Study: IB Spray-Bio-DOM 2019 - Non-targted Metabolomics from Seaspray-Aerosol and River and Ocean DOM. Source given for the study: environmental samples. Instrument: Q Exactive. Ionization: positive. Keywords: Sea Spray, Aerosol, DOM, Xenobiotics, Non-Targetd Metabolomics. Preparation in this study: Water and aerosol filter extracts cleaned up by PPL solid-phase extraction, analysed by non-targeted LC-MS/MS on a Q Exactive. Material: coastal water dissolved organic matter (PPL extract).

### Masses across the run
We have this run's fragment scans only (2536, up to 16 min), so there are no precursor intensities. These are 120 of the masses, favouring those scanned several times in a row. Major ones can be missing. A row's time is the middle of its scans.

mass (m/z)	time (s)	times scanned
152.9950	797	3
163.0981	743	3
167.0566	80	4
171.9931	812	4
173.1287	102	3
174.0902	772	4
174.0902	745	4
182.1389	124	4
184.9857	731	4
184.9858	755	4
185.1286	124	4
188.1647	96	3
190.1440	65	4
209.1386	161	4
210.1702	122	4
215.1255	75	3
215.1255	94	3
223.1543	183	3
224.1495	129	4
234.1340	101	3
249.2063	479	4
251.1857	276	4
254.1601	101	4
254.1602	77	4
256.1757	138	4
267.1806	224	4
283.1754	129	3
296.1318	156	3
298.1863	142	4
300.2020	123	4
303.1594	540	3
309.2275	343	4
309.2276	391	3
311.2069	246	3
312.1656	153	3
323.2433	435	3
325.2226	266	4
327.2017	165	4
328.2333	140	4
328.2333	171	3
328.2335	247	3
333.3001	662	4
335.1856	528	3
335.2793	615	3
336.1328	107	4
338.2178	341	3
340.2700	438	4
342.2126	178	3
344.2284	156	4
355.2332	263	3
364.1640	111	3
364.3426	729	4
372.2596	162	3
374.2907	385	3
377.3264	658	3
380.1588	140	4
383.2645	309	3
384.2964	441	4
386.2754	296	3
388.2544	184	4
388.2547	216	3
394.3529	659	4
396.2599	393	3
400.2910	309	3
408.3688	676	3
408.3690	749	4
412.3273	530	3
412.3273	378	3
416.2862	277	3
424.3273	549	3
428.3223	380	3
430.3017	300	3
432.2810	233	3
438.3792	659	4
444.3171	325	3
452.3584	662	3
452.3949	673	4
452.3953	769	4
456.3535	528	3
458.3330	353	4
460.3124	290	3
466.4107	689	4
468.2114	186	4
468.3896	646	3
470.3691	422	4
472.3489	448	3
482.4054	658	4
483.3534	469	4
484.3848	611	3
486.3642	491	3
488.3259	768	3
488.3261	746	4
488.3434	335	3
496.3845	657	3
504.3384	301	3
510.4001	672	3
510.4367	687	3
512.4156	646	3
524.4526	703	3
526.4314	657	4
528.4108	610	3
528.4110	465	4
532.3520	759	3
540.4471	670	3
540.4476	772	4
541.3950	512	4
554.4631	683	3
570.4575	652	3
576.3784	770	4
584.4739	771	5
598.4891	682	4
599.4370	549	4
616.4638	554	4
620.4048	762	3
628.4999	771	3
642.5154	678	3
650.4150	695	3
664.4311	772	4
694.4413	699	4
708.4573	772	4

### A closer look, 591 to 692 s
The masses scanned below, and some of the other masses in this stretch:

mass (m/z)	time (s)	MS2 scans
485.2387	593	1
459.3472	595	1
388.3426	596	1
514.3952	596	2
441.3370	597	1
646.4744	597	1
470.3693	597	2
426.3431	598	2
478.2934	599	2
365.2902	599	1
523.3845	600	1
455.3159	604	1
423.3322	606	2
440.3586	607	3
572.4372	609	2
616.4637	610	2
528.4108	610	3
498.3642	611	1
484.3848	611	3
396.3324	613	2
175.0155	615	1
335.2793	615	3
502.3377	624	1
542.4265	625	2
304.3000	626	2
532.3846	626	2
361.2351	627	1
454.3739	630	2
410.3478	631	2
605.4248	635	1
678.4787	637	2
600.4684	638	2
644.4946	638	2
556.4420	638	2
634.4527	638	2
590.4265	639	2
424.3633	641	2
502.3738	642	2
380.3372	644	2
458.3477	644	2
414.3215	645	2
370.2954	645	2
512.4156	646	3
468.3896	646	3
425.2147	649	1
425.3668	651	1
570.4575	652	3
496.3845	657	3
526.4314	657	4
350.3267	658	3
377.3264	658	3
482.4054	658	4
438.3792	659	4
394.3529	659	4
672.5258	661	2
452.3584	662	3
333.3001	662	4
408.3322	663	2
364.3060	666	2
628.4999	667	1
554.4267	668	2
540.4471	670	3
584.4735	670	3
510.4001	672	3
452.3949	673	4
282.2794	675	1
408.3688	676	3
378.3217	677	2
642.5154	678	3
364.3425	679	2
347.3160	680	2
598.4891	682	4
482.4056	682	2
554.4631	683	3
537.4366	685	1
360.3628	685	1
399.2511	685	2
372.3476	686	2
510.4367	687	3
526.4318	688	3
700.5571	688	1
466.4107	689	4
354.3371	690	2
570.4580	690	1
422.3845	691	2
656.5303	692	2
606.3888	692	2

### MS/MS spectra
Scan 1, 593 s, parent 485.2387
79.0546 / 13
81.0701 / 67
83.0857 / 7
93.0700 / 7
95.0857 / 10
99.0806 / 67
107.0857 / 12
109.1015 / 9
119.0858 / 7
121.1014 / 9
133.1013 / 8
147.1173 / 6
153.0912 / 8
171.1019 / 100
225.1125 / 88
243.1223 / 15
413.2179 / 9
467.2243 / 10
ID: The ion is C24H37O10+. Estimated probability 0.96.
Annotated peaks: 79.0546: C6H7+; 81.0701: C6H9+; 83.0857: C6H11+; 93.0700: C7H9+; 95.0857: C7H11+; 99.0806: C6H11O+; 107.0857: C8H11+; 109.1015: C8H13+; 119.0858: C9H11+; 121.1014: C9H13+; 147.1173: C11H15+; 153.0912: C9H13O2+; 171.1019: C9H15O3+; 225.1125: C12H17O4+; 243.1223: C12H19O5+; 413.2179: C21H33O8+ loss of C3H4O2

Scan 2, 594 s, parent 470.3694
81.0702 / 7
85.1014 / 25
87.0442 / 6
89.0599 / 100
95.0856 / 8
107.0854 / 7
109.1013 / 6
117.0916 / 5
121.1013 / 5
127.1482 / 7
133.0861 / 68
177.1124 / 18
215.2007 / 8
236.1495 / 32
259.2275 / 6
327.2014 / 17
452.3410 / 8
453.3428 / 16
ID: The ion is C23H52NO8+. Estimated probability 0.99. Likely class: Organooxygen compounds.
Annotated peaks: 81.0702: C6H9+; 85.1014: C6H13+; 87.0442: C4H7O2+; 89.0599: C4H9O2+; 95.0856: C7H11+; 107.0854: C8H11+; 109.1013: C8H13+; 117.0916: C6H13O2+; 121.1013: C9H13+; 127.1482: C9H19+; 177.1124: C8H17O4+; 215.2007: C13H27O2+; 236.1495: C10H22NO5+; 327.2014: C14H31O8+; 453.3428: C23H49O8+ loss of NH3

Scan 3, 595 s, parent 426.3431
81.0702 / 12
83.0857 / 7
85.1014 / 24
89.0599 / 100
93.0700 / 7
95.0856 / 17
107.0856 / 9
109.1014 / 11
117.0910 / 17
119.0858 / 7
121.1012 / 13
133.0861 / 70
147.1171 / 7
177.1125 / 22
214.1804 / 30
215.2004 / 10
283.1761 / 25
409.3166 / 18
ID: The ion is C21H48NO7+. Estimated probability 0.99. Likely class: Organooxygen compounds.
Annotated peaks: 81.0702: C6H9+; 83.0857: C6H11+; 85.1014: C6H13+; 89.0599: C4H9O2+; 93.0700: C7H9+; 95.0856: C7H11+; 107.0856: C8H11+; 109.1014: C8H13+; 117.0910: C6H13O2+; 119.0858: C9H11+; 121.1012: C9H13+; 147.1171: C11H15+; 177.1125: C8H17O4+; 214.1804: C12H24NO2+; 215.2004: C13H27O2+; 283.1761: C12H27O7+; 409.3166: C21H45O7+ loss of NH3

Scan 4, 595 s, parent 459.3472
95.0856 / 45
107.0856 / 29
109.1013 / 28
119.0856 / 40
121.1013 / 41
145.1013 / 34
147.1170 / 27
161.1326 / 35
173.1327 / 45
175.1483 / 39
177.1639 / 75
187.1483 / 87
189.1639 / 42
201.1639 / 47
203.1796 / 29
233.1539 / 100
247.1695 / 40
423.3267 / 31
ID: C29H47O4+; most likely C29H46O4 as [M+H]+. No structure assigned. Estimated probability 0.98. Likely class: Prenol lipids.
Annotated peaks: 95.0856: C7H11+; 107.0856: C8H11+; 109.1013: C8H13+; 119.0856: C9H11+; 121.1013: C9H13+; 145.1013: C11H13+; 147.1170: C11H15+; 161.1326: C12H17+; 173.1327: C13H17+; 175.1483: C13H19+; 177.1639: C13H21+; 187.1483: C14H19+; 189.1639: C14H21+; 201.1639: C15H21+; 203.1796: C15H23+; 233.1539: C15H21O2+; 247.1695: C16H23O2+; 423.3267: C29H43O2+ loss of 2 H2O

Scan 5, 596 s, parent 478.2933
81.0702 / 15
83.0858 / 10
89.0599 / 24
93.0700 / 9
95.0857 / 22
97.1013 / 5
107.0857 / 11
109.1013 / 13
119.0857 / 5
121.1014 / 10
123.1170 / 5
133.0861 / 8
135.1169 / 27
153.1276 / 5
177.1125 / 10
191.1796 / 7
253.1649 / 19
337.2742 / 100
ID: Fragments are those of a lysophosphatidylethanolamine. Mass fits LPE 18:2, C23H44NO7P, as [M+H]+.
Annotated peaks: 81.0702: C6H9+; 83.0858: C6H11+; 89.0599: C4H9O2+; 93.0700: C7H9+; 95.0857: C7H11+; 97.1013: C7H13+; 107.0857: C8H11+; 109.1013: C8H13+; 119.0857: C9H11+; 121.1014: C9H13+; 123.1170: C9H15+; 135.1169: C10H15+; 153.1276: C10H17O+; 177.1125: C8H17O4+; 191.1796: C14H23+; 337.2742: C21H37O3+

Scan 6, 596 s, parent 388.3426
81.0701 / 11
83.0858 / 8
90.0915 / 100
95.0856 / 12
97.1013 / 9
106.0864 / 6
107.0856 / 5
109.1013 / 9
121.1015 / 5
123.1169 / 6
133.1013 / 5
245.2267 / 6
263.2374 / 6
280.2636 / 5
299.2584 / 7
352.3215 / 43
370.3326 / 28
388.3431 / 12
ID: C22H46NO4+; most likely C22H45NO4 as [M+H]+. No structure assigned. Estimated probability 0.97.
Structure candidates for C22H45NO4 [M+H]+, most likely first: CCCCCCCCC(O)C(O)CCCCCCCC(=O)NC(C)(C)CO (in silico) (0.12); CCCCCCCCC(O)C(O)CCCCCCCC(=O)OCC(C)(C)N (in silico) (0.07); 12-(diethylamino)-9,10-dihydroxyoctadecanoic acid, CCCCCCC(CC(O)C(O)CCCCCCCC(=O)O)N(CC)CC (0.05); other (0.76)
Annotated peaks: 81.0701: C6H9+; 83.0858: C6H11+; 90.0915: C4H12NO+; 95.0856: C7H11+; 97.1013: C7H13+; 106.0864: C4H12NO2+; 107.0856: C8H11+; 109.1013: C8H13+; 121.1015: C9H13+; 123.1169: C9H15+; 299.2584: C18H35O3+ loss of C4H11NO; 352.3215: C22H42NO2+ loss of 2 H2O; 370.3326: C22H44NO3+ loss of H2O; 388.3431: C22H46NO4+ (precursor)

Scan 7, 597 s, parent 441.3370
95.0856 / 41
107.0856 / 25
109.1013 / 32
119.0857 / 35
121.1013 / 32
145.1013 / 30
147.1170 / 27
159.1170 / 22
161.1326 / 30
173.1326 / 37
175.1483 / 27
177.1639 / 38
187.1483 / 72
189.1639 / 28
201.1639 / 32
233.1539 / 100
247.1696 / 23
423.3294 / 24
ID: Elutes with scan 4, and the two masses fit one molecule, C29H46O4, as [M+H]+ there and [M+H-H2O]+ here. The ion is then C29H45O3+.
Annotated peaks: 95.0856: C7H11+; 107.0856: C8H11+; 109.1013: C8H13+; 119.0857: C9H11+; 121.1013: C9H13+; 145.1013: C11H13+; 147.1170: C11H15+; 159.1170: C12H15+; 161.1326: C12H17+; 173.1326: C13H17+; 175.1483: C13H19+; 177.1639: C13H21+; 187.1483: C14H19+; 189.1639: C14H21+; 201.1639: C15H21+; 233.1539: C15H21O2+; 247.1696: C16H23O2+

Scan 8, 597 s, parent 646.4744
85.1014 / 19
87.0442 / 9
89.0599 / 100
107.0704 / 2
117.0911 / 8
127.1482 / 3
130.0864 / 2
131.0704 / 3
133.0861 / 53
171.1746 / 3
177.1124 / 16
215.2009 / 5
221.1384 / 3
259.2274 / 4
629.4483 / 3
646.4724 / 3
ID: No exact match. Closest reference: Polidocanol, CCCCCCCCCCCCOCCOCCOCCOCCOCCOCCOCCOCCOCCO ([M+NH4]+ 600.4681), shifted by +46.0055 (+CH2O2). (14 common, 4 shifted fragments) Formula C31H64O12, [M+NH4]+. The formula is firmer than the structure.
Annotated peaks: 85.1014: C6H13+; 87.0442: C4H7O2+; 89.0599: C4H9O2+; 107.0704: C4H11O3+; 117.0911: C6H13O2+; 127.1482: C9H19+; 131.0704: C6H11O3+; 177.1124: C8H17O4+; 215.2009: C13H27O2+; 221.1384: C10H21O5+; 259.2274: C15H31O3+; 629.4483: C31H65O12+ loss of NH3; 646.4724: C31H68NO12+ (precursor)

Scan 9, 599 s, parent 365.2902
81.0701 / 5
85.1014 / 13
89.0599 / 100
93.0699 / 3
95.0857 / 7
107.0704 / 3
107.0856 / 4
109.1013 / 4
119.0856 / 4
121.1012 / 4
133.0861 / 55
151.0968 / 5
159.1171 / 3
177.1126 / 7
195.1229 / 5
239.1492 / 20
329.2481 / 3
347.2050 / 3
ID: C19H41O6+; most likely C19H40O6 as [M+H]+. No structure assigned. Estimated probability 0.97.
Structure candidates for C19H40O6 [M+H]+, most likely first: 3,6,9,12,15-Pentaoxatetracosan-1-ol, CCCCCCCCCOCCOCCOCCOCCOCCO (0.44); CCCCCC(C)CCOCCOCCOCCOCCOCCO (0.06); CCCCCCC(C)COCCOCCOCCOCCOCCO (0.04); CC(C)CCCCCCOCCOCCOCCOCCOCCO (0.04); CCC(C)CCCCCOCCOCCOCCOCCOCCO (0.03); other (0.39)
Annotated peaks: 81.0701: C6H9+; 85.1014: C6H13+; 89.0599: C4H9O2+; 95.0857: C7H11+; 121.1012: C9H13+; 151.0968: C6H15O4+; 177.1126: C8H17O4+; 195.1229: C8H19O5+; 239.1492: C10H23O6+

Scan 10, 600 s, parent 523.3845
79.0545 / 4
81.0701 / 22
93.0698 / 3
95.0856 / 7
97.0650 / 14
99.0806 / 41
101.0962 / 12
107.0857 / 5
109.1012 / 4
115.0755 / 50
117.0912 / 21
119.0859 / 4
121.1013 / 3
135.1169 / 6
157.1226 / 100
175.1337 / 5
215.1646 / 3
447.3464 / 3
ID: The ion is C27H55O9+. This ion alone may not settle the call. Estimated probability 0.97.
Annotated peaks: 79.0545: C6H7+; 81.0701: C6H9+; 95.0856: C7H11+; 97.0650: C6H9O+; 99.0806: C6H11O+; 101.0962: C6H13O+; 107.0857: C8H11+; 115.0755: C6H11O2+; 117.0912: C6H13O2+; 119.0859: C9H11+; 135.1169: C10H15+; 157.1226: C9H17O2+; 175.1337: C9H19O3+

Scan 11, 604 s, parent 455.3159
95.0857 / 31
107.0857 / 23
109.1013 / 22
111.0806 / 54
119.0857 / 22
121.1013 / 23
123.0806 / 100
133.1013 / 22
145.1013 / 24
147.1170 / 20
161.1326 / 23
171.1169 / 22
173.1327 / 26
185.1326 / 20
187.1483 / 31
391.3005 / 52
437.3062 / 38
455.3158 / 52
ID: C29H43O4+; most likely C29H42O4 as [M+H]+. No structure assigned. Estimated probability 0.73.
Annotated peaks: 95.0857: C7H11+; 107.0857: C8H11+; 109.1013: C8H13+; 111.0806: C7H11O+; 119.0857: C9H11+; 121.1013: C9H13+; 123.0806: C8H11O+; 145.1013: C11H13+; 147.1170: C11H15+; 161.1326: C12H17+; 171.1169: C13H15+; 173.1327: C13H17+; 185.1326: C14H17+; 187.1483: C14H19+; 391.3005: C28H39O+ loss of CH2O2 + H2O; 437.3062: C29H41O3+ loss of H2O; 455.3158: C29H43O4+ (precursor)

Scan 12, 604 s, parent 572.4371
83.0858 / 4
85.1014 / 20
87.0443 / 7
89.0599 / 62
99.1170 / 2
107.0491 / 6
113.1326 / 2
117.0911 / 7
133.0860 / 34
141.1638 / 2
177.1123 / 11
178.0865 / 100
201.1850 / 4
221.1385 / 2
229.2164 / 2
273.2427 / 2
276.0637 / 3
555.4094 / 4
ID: The ion is C28H62NO10+. Estimated probability 1.00. Likely class: Organooxygen compounds.
Annotated peaks: 83.0858: C6H11+; 85.1014: C6H13+; 87.0443: C4H7O2+; 89.0599: C4H9O2+; 107.0491: C7H7O+; 117.0911: C6H13O2+; 177.1123: C8H17O4+; 178.0865: C10H12NO2+

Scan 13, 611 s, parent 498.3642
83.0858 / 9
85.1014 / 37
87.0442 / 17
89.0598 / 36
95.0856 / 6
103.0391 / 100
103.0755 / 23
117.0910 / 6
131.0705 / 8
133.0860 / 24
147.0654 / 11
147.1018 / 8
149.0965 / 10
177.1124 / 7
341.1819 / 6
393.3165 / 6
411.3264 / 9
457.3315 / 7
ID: [M+NH4]+ of C24H48O9; a weak lead is CCCCCCCCCCOCCOCCOCCOCCOCCOCCOCC(=O)O or something close to it. Estimated probability 0.67.
Annotated peaks: 83.0858: C6H11+; 85.1014: C6H13+; 87.0442: C4H7O2+; 89.0598: C4H9O2+; 95.0856: C7H11+; 103.0391: C4H7O3+; 103.0755: C5H11O2+; 117.0910: C6H13O2+; 131.0705: C6H11O3+; 147.0654: C6H11O4+; 147.1018: C7H15O3+; 149.0965: C10H13O+; 177.1124: C8H17O4+; 341.1819: C14H29O9+

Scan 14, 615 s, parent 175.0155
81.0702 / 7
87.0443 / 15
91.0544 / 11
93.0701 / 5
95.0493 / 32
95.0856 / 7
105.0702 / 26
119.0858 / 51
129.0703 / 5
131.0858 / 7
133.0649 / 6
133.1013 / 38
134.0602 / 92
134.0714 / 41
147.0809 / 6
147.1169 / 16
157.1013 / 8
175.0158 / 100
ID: Tentative composition C6H8O4P+. The call may need more than this one scan.

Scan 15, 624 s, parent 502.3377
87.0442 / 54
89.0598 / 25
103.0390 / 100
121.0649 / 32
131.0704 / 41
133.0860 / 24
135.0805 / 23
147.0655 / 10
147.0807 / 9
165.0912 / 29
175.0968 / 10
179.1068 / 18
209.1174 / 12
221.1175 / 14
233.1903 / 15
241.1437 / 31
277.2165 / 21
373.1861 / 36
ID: [M+NH4]+ of C26H44O8; best candidate, uncertain: CC(C)(C)CC(C)(C)c1ccc(OCCOCCOCCOCCOCCOCC(=O)O)cc1. Estimated probability 0.59.
Structure candidates for C26H44O8 [M+NH4]+, most likely first: CC(C)(C)CC(C)(C)c1ccc(OCCOCCOCCOCCOCCOCC(=O)O)cc1 (0.59); CCCCCCCCc1ccc(OCCOCCOCCOCCOCCOCC(=O)O)cc1 (0.12); CCCCCC(C)(C)c1ccc(OCCOCCOCCOCCOCCOCC(=O)O)cc1 (0.03); other (0.26)
Annotated peaks: 87.0442: C4H7O2+; 89.0598: C4H9O2+; 103.0390: C4H7O3+; 121.0649: C8H9O+; 131.0704: C6H11O3+; 135.0805: C9H11O+; 147.0655: C6H11O4+; 147.0807: C10H11O+; 165.0912: C10H13O2+; 175.0968: C8H15O4+; 179.1068: C11H15O2+; 209.1174: C12H17O3+; 221.1175: C13H17O3+; 233.1903: C16H25O+; 241.1437: C13H21O4+; 277.2165: C18H29O2+; 373.1861: C18H29O8+

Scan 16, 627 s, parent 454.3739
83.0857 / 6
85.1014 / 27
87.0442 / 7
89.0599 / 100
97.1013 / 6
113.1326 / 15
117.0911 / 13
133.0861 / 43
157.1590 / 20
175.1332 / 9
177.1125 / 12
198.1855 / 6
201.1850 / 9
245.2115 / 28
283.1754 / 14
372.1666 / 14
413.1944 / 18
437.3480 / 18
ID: [M+NH4]+ of C23H48O7; a weak lead is CCCCCCCCCCCOCCOCCOCCOCCOCCOCCO or something close to it. Estimated probability 0.62. Likely class: Organooxygen compounds.
Annotated peaks: 83.0857: C6H11+; 85.1014: C6H13+; 87.0442: C4H7O2+; 89.0599: C4H9O2+; 97.1013: C7H13+; 113.1326: C8H17+; 117.0911: C6H13O2+; 157.1590: C10H21O+; 175.1332: C9H19O3+; 177.1125: C8H17O4+; 198.1855: C12H24NO+; 201.1850: C12H25O2+; 245.2115: C14H29O3+; 283.1754: C12H27O7+; 437.3480: C23H49O7+ loss of NH3

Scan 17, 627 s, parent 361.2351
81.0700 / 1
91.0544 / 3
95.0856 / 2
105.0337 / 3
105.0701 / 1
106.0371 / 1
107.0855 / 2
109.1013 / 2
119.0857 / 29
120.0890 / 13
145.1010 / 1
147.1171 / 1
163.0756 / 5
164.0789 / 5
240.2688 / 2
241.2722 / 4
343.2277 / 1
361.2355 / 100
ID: C20H34NaO4+; most likely C20H34O4 as [M+Na]+. No structure assigned. Estimated probability 0.85. Likely class: Benzene and substituted derivatives. This ion alone may not settle the call.
Annotated peaks: 81.0700: C6H9+; 91.0544: C7H7+; 95.0856: C7H11+; 105.0337: C7H5O+; 105.0701: C8H9+; 107.0855: C8H11+; 109.1013: C8H13+; 119.0857: C9H11+; 145.1010: C11H13+; 147.1171: C11H15+; 163.0756: C10H11O2+; 361.2355: C20H34NaO4+ (precursor)

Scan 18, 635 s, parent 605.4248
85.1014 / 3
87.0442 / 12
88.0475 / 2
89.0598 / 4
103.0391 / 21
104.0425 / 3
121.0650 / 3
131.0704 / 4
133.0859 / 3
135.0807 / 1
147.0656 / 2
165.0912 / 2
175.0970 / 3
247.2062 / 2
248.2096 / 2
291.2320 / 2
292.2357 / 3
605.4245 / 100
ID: C30H62NaO10+; most likely C30H62O10 as [M+Na]+. No structure assigned. Estimated probability 0.89. Likely class: Organooxygen compounds. This ion alone may not settle the call.
Annotated peaks: 85.1014: C6H13+; 87.0442: C4H7O2+; 89.0598: C4H9O2+; 103.0391: C4H7O3+; 121.0650: C8H9O+; 131.0704: C6H11O3+; 135.0807: C9H11O+; 147.0656: C6H11O4+; 165.0912: C10H13O2+; 175.0970: C8H15O4+; 247.2062: C17H27O+; 291.2320: C19H31O2+; 605.4245: C30H62NaO10+ (precursor)

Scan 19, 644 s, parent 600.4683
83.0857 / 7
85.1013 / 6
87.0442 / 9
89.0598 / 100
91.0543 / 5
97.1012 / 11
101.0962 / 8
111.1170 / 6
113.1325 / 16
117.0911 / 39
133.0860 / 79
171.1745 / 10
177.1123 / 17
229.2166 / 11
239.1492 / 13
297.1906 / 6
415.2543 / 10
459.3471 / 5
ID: Appears at about the same time as scan 18, and the two masses fit one molecule, C30H62O10, as [M+Na]+ there and [M+NH4]+ here. Formula C30H62O10, ion [M+NH4]+. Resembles Polidocanol (CCCCCCCCCCCCOCCOCCOCCOCCOCCOCCOCCOCCOCCO) but not peak for peak; possibly an isomer. Chain isomers are possible. Belongs to Organic oxygen compounds / Organooxygen compounds.
Annotated peaks: 83.0857: C6H11+; 85.1013: C6H13+; 87.0442: C4H7O2+; 89.0598: C4H9O2+; 97.1012: C7H13+; 111.1170: C8H15+; 113.1325: C8H17+; 117.0911: C6H13O2+; 177.1123: C8H17O4+; 239.1492: C10H23O6+; 415.2543: C18H39O10+

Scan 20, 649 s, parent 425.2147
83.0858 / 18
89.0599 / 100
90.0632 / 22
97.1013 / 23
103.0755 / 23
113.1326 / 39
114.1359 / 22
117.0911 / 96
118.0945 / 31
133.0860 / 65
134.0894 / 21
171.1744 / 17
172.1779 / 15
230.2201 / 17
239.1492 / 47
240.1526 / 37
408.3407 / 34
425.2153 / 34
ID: C20H34NaO8+; most likely C20H34O8 as [M+Na]+. No structure assigned. This scan alone may not settle the call. Estimated probability 0.81.
Annotated peaks: 83.0858: C6H11+; 89.0599: C4H9O2+; 97.1013: C7H13+; 103.0755: C5H11O2+; 113.1326: C8H17+; 117.0911: C6H13O2+; 171.1744: C11H23O+; 239.1492: C10H23O6+; 425.2153: C20H34NaO8+ (precursor)

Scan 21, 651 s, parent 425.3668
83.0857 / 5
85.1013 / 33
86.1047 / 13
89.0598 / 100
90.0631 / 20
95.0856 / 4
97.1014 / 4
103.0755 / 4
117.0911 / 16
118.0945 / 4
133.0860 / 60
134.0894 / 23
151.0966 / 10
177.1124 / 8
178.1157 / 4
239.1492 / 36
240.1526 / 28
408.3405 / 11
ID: [M+NH4]+ of C22H46O6; a weak lead is Laureth-5, CCCCCCCCCCCCOCCOCCOCCOCCOCCO or something close to it. Estimated probability 0.66. Likely class: Organooxygen compounds. The selected precursor is its M+1 isotope peak.

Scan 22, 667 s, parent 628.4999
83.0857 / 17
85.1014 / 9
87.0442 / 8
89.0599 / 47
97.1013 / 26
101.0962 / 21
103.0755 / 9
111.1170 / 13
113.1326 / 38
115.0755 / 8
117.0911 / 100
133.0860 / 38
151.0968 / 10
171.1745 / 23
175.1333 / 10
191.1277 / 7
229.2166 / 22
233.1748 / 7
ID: C32H70NO10+; most likely C32H66O10 as [M+NH4]+. No structure assigned. Estimated probability 0.98.
Structure candidates for C32H66O10 [M+NH4]+, most likely first: CCCCCCCCOCC(C)OCC(C)OCC(C)OCC(C)OCC(C)OCC(C)OCCOCCOCCO (in silico) (0.21); other (0.79)
Annotated peaks: 83.0857: C6H11+; 85.1014: C6H13+; 87.0442: C4H7O2+; 89.0599: C4H9O2+; 97.1013: C7H13+; 101.0962: C6H13O+; 103.0755: C5H11O2+; 111.1170: C8H15+; 113.1326: C8H17+; 115.0755: C6H11O2+; 117.0911: C6H13O2+; 151.0968: C6H15O4+; 171.1745: C11H23O+; 175.1333: C9H19O3+; 191.1277: C9H19O4+; 229.2166: C14H29O2+; 233.1748: C12H25O4+

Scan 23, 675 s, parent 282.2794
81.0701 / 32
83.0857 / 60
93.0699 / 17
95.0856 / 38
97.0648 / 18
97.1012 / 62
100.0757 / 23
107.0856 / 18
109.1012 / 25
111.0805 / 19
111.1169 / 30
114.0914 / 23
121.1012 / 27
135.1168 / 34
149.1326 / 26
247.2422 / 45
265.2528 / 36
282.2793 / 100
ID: The ion is C18H36NO+. Estimated probability 1.00. Likely class: Fatty Acyls.
Annotated peaks: 81.0701: C6H9+; 83.0857: C6H11+; 93.0699: C7H9+; 95.0856: C7H11+; 97.0648: C6H9O+; 97.1012: C7H13+; 100.0757: C5H10NO+; 107.0856: C8H11+; 109.1012: C8H13+; 111.0805: C7H11O+; 111.1169: C8H15+; 114.0914: C6H12NO+; 121.1012: C9H13+; 135.1168: C10H15+; 149.1326: C11H17+; 247.2422: C18H31+ loss of H2O + NH3; 265.2528: C18H33O+ loss of NH3; 282.2793: C18H36NO+ (precursor)

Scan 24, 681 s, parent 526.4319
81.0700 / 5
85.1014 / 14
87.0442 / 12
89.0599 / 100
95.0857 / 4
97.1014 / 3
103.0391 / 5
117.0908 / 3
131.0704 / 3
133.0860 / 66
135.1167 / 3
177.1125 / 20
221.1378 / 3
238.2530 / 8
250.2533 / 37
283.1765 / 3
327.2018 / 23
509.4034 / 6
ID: The ion is C27H60NO8+. Estimated probability 0.99. Likely class: Organooxygen compounds.
Annotated peaks: 81.0700: C6H9+; 85.1014: C6H13+; 87.0442: C4H7O2+; 95.0857: C7H11+; 103.0391: C4H7O3+; 238.2530: C16H32N+; 250.2533: C17H32N+; 327.2018: C14H31O8+

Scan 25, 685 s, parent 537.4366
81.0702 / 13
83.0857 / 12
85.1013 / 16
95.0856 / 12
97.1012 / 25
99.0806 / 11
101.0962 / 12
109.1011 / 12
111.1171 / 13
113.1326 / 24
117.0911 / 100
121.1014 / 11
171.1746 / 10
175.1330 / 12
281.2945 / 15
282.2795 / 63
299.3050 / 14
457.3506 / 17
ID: C29H61O8+; most likely C29H60O8 as [M+H]+. No structure assigned. Estimated probability 0.90. Likely class: Organooxygen compounds.
Structure candidates for C29H60O8 [M+H]+, most likely first: CCCCCCCCOCC(C)OCC(C)OCC(C)OCC(C)OCC(C)OCC(C)OCC(C)O (in silico) (0.13); other (0.87)
Annotated peaks: 81.0702: C6H9+; 83.0857: C6H11+; 85.1013: C6H13+; 95.0856: C7H11+; 97.1012: C7H13+; 99.0806: C6H11O+; 101.0962: C6H13O+; 109.1011: C8H13+; 111.1171: C8H15+; 113.1326: C8H17+; 117.0911: C6H13O2+; 121.1014: C9H13+; 171.1746: C11H23O+; 175.1330: C9H19O3+

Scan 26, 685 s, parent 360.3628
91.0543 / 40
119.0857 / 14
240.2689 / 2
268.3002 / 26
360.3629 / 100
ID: Cetalkonium, CCCCCCCCCCCCCCCC[N+](C)(C)Cc1ccccc1 or a close isomer (C25H46N, [M]+). Estimated probability 0.97. Likely class: Benzene and substituted derivatives.
Annotated peaks: 91.0543: C7H7+; 119.0857: C9H11+; 240.2689: C16H34N+; 268.3002: C18H38N+ loss of C7H8; 360.3629: C25H46N+ (precursor)

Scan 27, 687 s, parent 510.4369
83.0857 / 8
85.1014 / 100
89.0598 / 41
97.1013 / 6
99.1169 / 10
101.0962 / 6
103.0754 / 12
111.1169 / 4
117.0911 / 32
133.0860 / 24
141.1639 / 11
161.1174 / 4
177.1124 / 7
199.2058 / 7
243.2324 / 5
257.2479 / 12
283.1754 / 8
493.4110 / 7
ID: C27H60NO7+; most likely C27H56O7 as [M+NH4]+. No structure assigned. Estimated probability 0.96. Likely class: Organooxygen compounds.
Structure candidates for C27H56O7 [M+NH4]+, most likely first: CCCCCCCCCCOCC(C)OCC(C)OCC(C)OCC(C)OCC(C)OCCO (in silico) (0.16); CCCCCCCCCCOCC(C)OCC(C)OCC(C)OCC(C)OCCOCCOC (in silico) (0.03); other (0.81)
Annotated peaks: 83.0857: C6H11+; 85.1014: C6H13+; 97.1013: C7H13+; 99.1169: C7H15+; 101.0962: C6H13O+; 103.0754: C5H11O2+; 117.0911: C6H13O2+; 141.1639: C10H21+; 161.1174: C8H17O3+; 199.2058: C13H27O+; 243.2324: C15H31O2+; 257.2479: C16H33O2+; 283.1754: C12H27O7+; 493.4110: C27H57O7+ loss of NH3

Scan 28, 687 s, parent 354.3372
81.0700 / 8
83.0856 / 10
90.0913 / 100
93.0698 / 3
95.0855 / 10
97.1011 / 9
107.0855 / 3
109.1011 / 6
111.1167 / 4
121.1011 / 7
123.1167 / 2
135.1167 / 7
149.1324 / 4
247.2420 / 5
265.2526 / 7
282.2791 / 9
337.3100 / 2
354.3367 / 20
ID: The ion is C22H44NO2+. Estimated probability 1.00.
Annotated peaks: 81.0700: C6H9+; 83.0856: C6H11+; 90.0913: C4H12NO+; 95.0855: C7H11+; 97.1011: C7H13+; 109.1011: C8H13+; 111.1167: C8H15+; 121.1011: C9H13+; 135.1167: C10H15+; 265.2526: C18H33O+ loss of C4H11NO; 282.2791: C18H36NO+ loss of C4H8O; 354.3367: C22H44NO2+ (precursor)

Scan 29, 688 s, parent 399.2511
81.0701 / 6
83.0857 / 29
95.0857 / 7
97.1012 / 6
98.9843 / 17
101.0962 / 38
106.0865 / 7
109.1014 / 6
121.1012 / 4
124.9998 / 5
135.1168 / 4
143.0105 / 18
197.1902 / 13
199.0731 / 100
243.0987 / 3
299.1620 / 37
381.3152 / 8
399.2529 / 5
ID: Level 3: C18H39O7P | [M+H]+ | Tri(butoxyethyl)phosphate or isomer | CCCCOCCOP(=O)(OCCOCCCC)OCCOCCCC. Compound class: Organic acids and derivatives > Organic phosphoric acids and derivatives.
Annotated peaks: 83.0857: C6H11+; 98.9843: H4O4P+; 101.0962: C6H13O+; 124.9998: C2H6O4P+; 143.0105: C2H8O5P+; 199.0731: C6H16O5P+; 243.0987: C8H20O6P+; 299.1620: C12H28O6P+; 399.2529: C18H40O7P+ (precursor)

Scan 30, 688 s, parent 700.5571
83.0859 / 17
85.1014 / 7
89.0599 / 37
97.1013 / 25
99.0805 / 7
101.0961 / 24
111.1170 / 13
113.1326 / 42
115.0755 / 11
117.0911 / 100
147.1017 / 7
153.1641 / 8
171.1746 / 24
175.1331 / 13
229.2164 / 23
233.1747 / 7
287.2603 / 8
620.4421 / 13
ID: C36H78NO11+; most likely C36H74O11 as [M+NH4]+. No structure assigned. Estimated probability 0.93. Likely class: Organooxygen compounds.
Structure candidates for C36H74O11 [M+NH4]+, most likely first: CCCCCCCCOCC(C)OCC(C)OCC(C)OCC(C)OCC(C)OCC(C)OCC(C)OCC(C)OCCOCCO (in silico) (0.17); other (0.83)
Annotated peaks: 83.0859: C6H11+; 85.1014: C6H13+; 89.0599: C4H9O2+; 97.1013: C7H13+; 99.0805: C6H11O+; 101.0961: C6H13O+; 111.1170: C8H15+; 113.1326: C8H17+; 115.0755: C6H11O2+; 117.0911: C6H13O2+; 147.1017: C7H15O3+; 153.1641: C11H21+; 171.1746: C11H23O+; 175.1331: C9H19O3+; 229.2164: C14H29O2+; 233.1747: C12H25O4+

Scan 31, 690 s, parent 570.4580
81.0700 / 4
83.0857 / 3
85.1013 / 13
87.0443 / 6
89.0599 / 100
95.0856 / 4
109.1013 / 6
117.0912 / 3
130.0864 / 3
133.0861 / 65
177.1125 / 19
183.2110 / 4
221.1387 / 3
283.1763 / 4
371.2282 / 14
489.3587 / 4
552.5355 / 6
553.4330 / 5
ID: C29H64NO9+; most likely C29H60O9 as [M+NH4]+. No structure assigned. Estimated probability 0.92. Likely class: Organooxygen compounds.
Structure candidates for C29H60O9 [M+NH4]+, most likely first: CCCCCCCCCCCC(C)OCCOCCOCCOCCOCCOCCOCCOCCO (0.26); CCCCCCCCCCCCCOCCOCCOCCOCCOCCOCCOCCOCCO (0.14); CCCCCCCCCCC(CC)OCCOCCOCCOCCOCCOCCOCCOCCO (in silico) (0.04); CCCCCCC(CCCCCC)OCCOCCOCCOCCOCCOCCOCCOCCO (in silico) (0.03); other (0.53)
Annotated peaks: 81.0700: C6H9+; 85.1013: C6H13+; 87.0443: C4H7O2+; 89.0599: C4H9O2+; 95.0856: C7H11+; 109.1013: C8H13+; 177.1125: C8H17O4+; 371.2282: C16H35O9+; 553.4330: C29H61O9+ loss of NH3

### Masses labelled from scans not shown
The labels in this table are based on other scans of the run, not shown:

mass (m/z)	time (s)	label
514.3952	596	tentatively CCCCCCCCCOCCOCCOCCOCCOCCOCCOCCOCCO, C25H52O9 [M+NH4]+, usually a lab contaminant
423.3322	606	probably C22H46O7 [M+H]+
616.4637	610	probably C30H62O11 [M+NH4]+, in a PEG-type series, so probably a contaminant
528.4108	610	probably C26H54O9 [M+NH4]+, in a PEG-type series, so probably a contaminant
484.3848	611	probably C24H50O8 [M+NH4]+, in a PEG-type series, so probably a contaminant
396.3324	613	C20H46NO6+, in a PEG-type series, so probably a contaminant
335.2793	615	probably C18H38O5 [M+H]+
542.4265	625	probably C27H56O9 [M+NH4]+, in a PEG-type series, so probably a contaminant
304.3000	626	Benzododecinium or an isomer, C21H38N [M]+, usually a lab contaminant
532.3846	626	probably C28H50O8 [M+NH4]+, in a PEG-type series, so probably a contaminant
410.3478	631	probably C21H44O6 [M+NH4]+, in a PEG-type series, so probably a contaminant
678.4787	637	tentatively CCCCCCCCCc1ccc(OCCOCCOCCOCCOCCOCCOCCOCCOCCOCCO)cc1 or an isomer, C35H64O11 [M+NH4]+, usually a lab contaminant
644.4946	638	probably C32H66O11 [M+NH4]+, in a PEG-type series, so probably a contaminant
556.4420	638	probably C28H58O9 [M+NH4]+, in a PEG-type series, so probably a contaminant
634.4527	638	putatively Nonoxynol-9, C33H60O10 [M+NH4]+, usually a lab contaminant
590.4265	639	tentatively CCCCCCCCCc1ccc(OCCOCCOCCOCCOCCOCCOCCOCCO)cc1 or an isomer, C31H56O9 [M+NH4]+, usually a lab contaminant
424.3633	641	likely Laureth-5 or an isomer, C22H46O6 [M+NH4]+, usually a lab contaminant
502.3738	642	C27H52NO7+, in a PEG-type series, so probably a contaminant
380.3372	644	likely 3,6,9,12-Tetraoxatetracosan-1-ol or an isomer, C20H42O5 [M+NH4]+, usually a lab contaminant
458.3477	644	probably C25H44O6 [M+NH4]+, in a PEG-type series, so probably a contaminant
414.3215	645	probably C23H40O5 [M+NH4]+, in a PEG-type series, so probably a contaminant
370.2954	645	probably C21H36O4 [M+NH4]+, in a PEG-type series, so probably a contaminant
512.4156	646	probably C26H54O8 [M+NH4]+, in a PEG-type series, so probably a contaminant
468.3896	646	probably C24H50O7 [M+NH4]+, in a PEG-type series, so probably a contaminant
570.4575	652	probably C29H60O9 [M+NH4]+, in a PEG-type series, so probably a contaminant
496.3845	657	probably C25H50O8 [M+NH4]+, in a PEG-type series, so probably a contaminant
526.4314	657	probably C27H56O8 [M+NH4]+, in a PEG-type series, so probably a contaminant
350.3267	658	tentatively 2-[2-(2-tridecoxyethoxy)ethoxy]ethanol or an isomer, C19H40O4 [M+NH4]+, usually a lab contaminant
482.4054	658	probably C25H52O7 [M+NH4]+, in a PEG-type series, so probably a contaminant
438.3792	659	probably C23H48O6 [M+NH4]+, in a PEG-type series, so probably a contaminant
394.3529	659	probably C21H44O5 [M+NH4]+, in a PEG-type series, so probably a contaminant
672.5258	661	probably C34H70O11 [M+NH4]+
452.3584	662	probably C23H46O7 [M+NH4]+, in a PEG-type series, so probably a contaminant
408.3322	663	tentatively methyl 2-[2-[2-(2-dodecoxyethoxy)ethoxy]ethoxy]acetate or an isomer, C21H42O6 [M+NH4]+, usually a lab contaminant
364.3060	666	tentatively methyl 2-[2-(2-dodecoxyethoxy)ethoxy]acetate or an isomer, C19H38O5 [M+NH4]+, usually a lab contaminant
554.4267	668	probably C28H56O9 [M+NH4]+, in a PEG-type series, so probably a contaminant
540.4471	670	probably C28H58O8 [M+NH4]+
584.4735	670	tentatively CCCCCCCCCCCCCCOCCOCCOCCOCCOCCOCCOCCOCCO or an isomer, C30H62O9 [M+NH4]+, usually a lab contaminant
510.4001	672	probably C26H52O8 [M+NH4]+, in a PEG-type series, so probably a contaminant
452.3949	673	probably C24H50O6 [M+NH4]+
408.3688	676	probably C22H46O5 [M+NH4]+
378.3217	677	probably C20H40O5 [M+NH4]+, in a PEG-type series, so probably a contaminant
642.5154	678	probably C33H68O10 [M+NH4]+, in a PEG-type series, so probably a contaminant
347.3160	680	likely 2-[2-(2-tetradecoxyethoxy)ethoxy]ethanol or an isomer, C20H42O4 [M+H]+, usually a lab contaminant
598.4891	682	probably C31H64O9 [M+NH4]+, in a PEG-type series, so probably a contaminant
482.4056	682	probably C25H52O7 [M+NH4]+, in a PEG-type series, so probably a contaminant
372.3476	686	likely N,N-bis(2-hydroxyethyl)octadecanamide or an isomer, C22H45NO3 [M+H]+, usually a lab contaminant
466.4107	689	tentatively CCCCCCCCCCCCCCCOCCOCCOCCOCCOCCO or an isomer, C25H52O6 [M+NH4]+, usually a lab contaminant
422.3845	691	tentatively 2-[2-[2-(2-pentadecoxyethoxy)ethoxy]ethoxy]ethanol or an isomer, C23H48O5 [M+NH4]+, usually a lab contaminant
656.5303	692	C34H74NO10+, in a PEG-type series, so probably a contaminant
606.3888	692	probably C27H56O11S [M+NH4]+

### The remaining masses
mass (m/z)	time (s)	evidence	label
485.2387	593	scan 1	C24H37O10+
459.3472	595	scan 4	probably C29H46O4 [M+H]+
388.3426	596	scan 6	probably C22H45NO4 [M+H]+
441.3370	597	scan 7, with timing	probably [M+H-H2O]+ of the molecule that gives 459.3472 (C29H46O4)
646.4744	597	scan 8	probably C31H64O12 [M+NH4]+
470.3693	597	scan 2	C23H52NO8+
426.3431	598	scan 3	C21H48NO7+
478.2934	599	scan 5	LPE 18:2, C23H44NO7P [M+H]+
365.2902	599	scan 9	probably C19H40O6 [M+H]+
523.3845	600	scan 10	probably C27H55O9+
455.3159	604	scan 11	probably C29H42O4 [M+H]+
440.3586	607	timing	probably [M+NH4]+ of the molecule that gives 423.3322 (C22H46O7)
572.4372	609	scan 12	C28H62NO10+, in a PEG-type series, so probably a contaminant
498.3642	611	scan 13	tentatively CCCCCCCCCCOCCOCCOCCOCCOCCOCCOCC(=O)O or an isomer, C24H48O9 [M+NH4]+, usually a lab contaminant
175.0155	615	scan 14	tentatively C6H8O4P+
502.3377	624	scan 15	tentatively CC(C)(C)CC(C)(C)c1ccc(OCCOCCOCCOCCOCCOCC(=O)O)cc1, C26H44O8 [M+NH4]+, usually a lab contaminant
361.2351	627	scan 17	probably C20H34O4 [M+Na]+
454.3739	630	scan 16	tentatively CCCCCCCCCCCOCCOCCOCCOCCOCCOCCO or an isomer, C23H48O7 [M+NH4]+, usually a lab contaminant
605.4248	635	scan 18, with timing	probably [M+Na]+ of the molecule that gives 600.4684 (tentatively Polidocanol or an isomer), usually a lab contaminant
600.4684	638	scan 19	tentatively Polidocanol or an isomer, C30H62O10 [M+NH4]+, usually a lab contaminant
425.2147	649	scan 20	probably C20H34O8 [M+Na]+
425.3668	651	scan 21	perhaps an isotope peak of C22H50NO6+
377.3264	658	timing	probably [M+H]+ of the molecule that gives 394.3529 (C21H44O5), in a PEG-type series, so probably a contaminant
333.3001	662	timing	probably [M+H]+ of the molecule that gives 350.3267 (tentatively 2-[2-(2-tridecoxyethoxy)ethoxy]ethanol or an isomer), usually a lab contaminant
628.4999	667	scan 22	probably C32H66O10 [M+NH4]+
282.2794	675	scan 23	C18H36NO+
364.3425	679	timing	probably [M+NH4]+ of the molecule that gives 347.3160 (likely 2-[2-(2-tetradecoxyethoxy)ethoxy]ethanol or an isomer), usually a lab contaminant
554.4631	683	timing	probably [M+NH4]+ of the molecule that gives 537.4366 (C29H60O8)
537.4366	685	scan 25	probably C29H60O8 [M+H]+
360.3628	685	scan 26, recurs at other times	Cetalkonium or an isomer, C25H46N [M]+, usually a lab contaminant (perhaps background, or a peak's tail)
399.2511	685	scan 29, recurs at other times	tentatively Tri(butoxyethyl)phosphate or an isomer, C18H39O7P [M+H]+, usually a lab contaminant (perhaps background, or a peak's tail)
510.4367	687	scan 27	probably C27H56O7 [M+NH4]+, in a PEG-type series, so probably a contaminant
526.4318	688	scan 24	C27H60NO8+, in a PEG-type series, so probably a contaminant
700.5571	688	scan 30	probably C36H74O11 [M+NH4]+, in a PEG-type series, so probably a contaminant
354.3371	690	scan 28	C22H44NO2+
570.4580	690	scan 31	probably C29H60O9 [M+NH4]+, in a PEG-type series, so probably a contaminant

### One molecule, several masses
- At 595 s, 2 masses probably come from one molecule, C29H46O4: 459.3472 [M+H]+ and 441.3370 [M+H-H2O]+.
- At 606 s, 2 masses probably come from one molecule, C22H46O7: 423.3322 [M+H]+ and 440.3586 [M+NH4]+.
- At 638 s, 2 masses probably come from one molecule, tentatively Polidocanol or an isomer (C30H62O10), usually a lab contaminant: 600.4684 [M+NH4]+ and 605.4248 [M+Na]+.
- At 658 s, 2 masses probably come from one molecule, tentatively 2-[2-(2-tridecoxyethoxy)ethoxy]ethanol or an isomer (C19H40O4), usually a lab contaminant: 350.3267 [M+NH4]+ and 333.3001 [M+H]+.
- At 659 s, 2 masses probably come from one molecule, C21H44O5, in a PEG-type series, so probably a contaminant: 394.3529 [M+NH4]+ and 377.3264 [M+H]+.
- At 680 s, 2 masses probably come from one molecule, likely 2-[2-(2-tetradecoxyethoxy)ethoxy]ethanol or an isomer (C20H42O4), usually a lab contaminant: 347.3160 [M+H]+ and 364.3425 [M+NH4]+.
- At 685 s, 2 masses probably come from one molecule, C29H60O8: 537.4366 [M+H]+ and 554.4631 [M+NH4]+.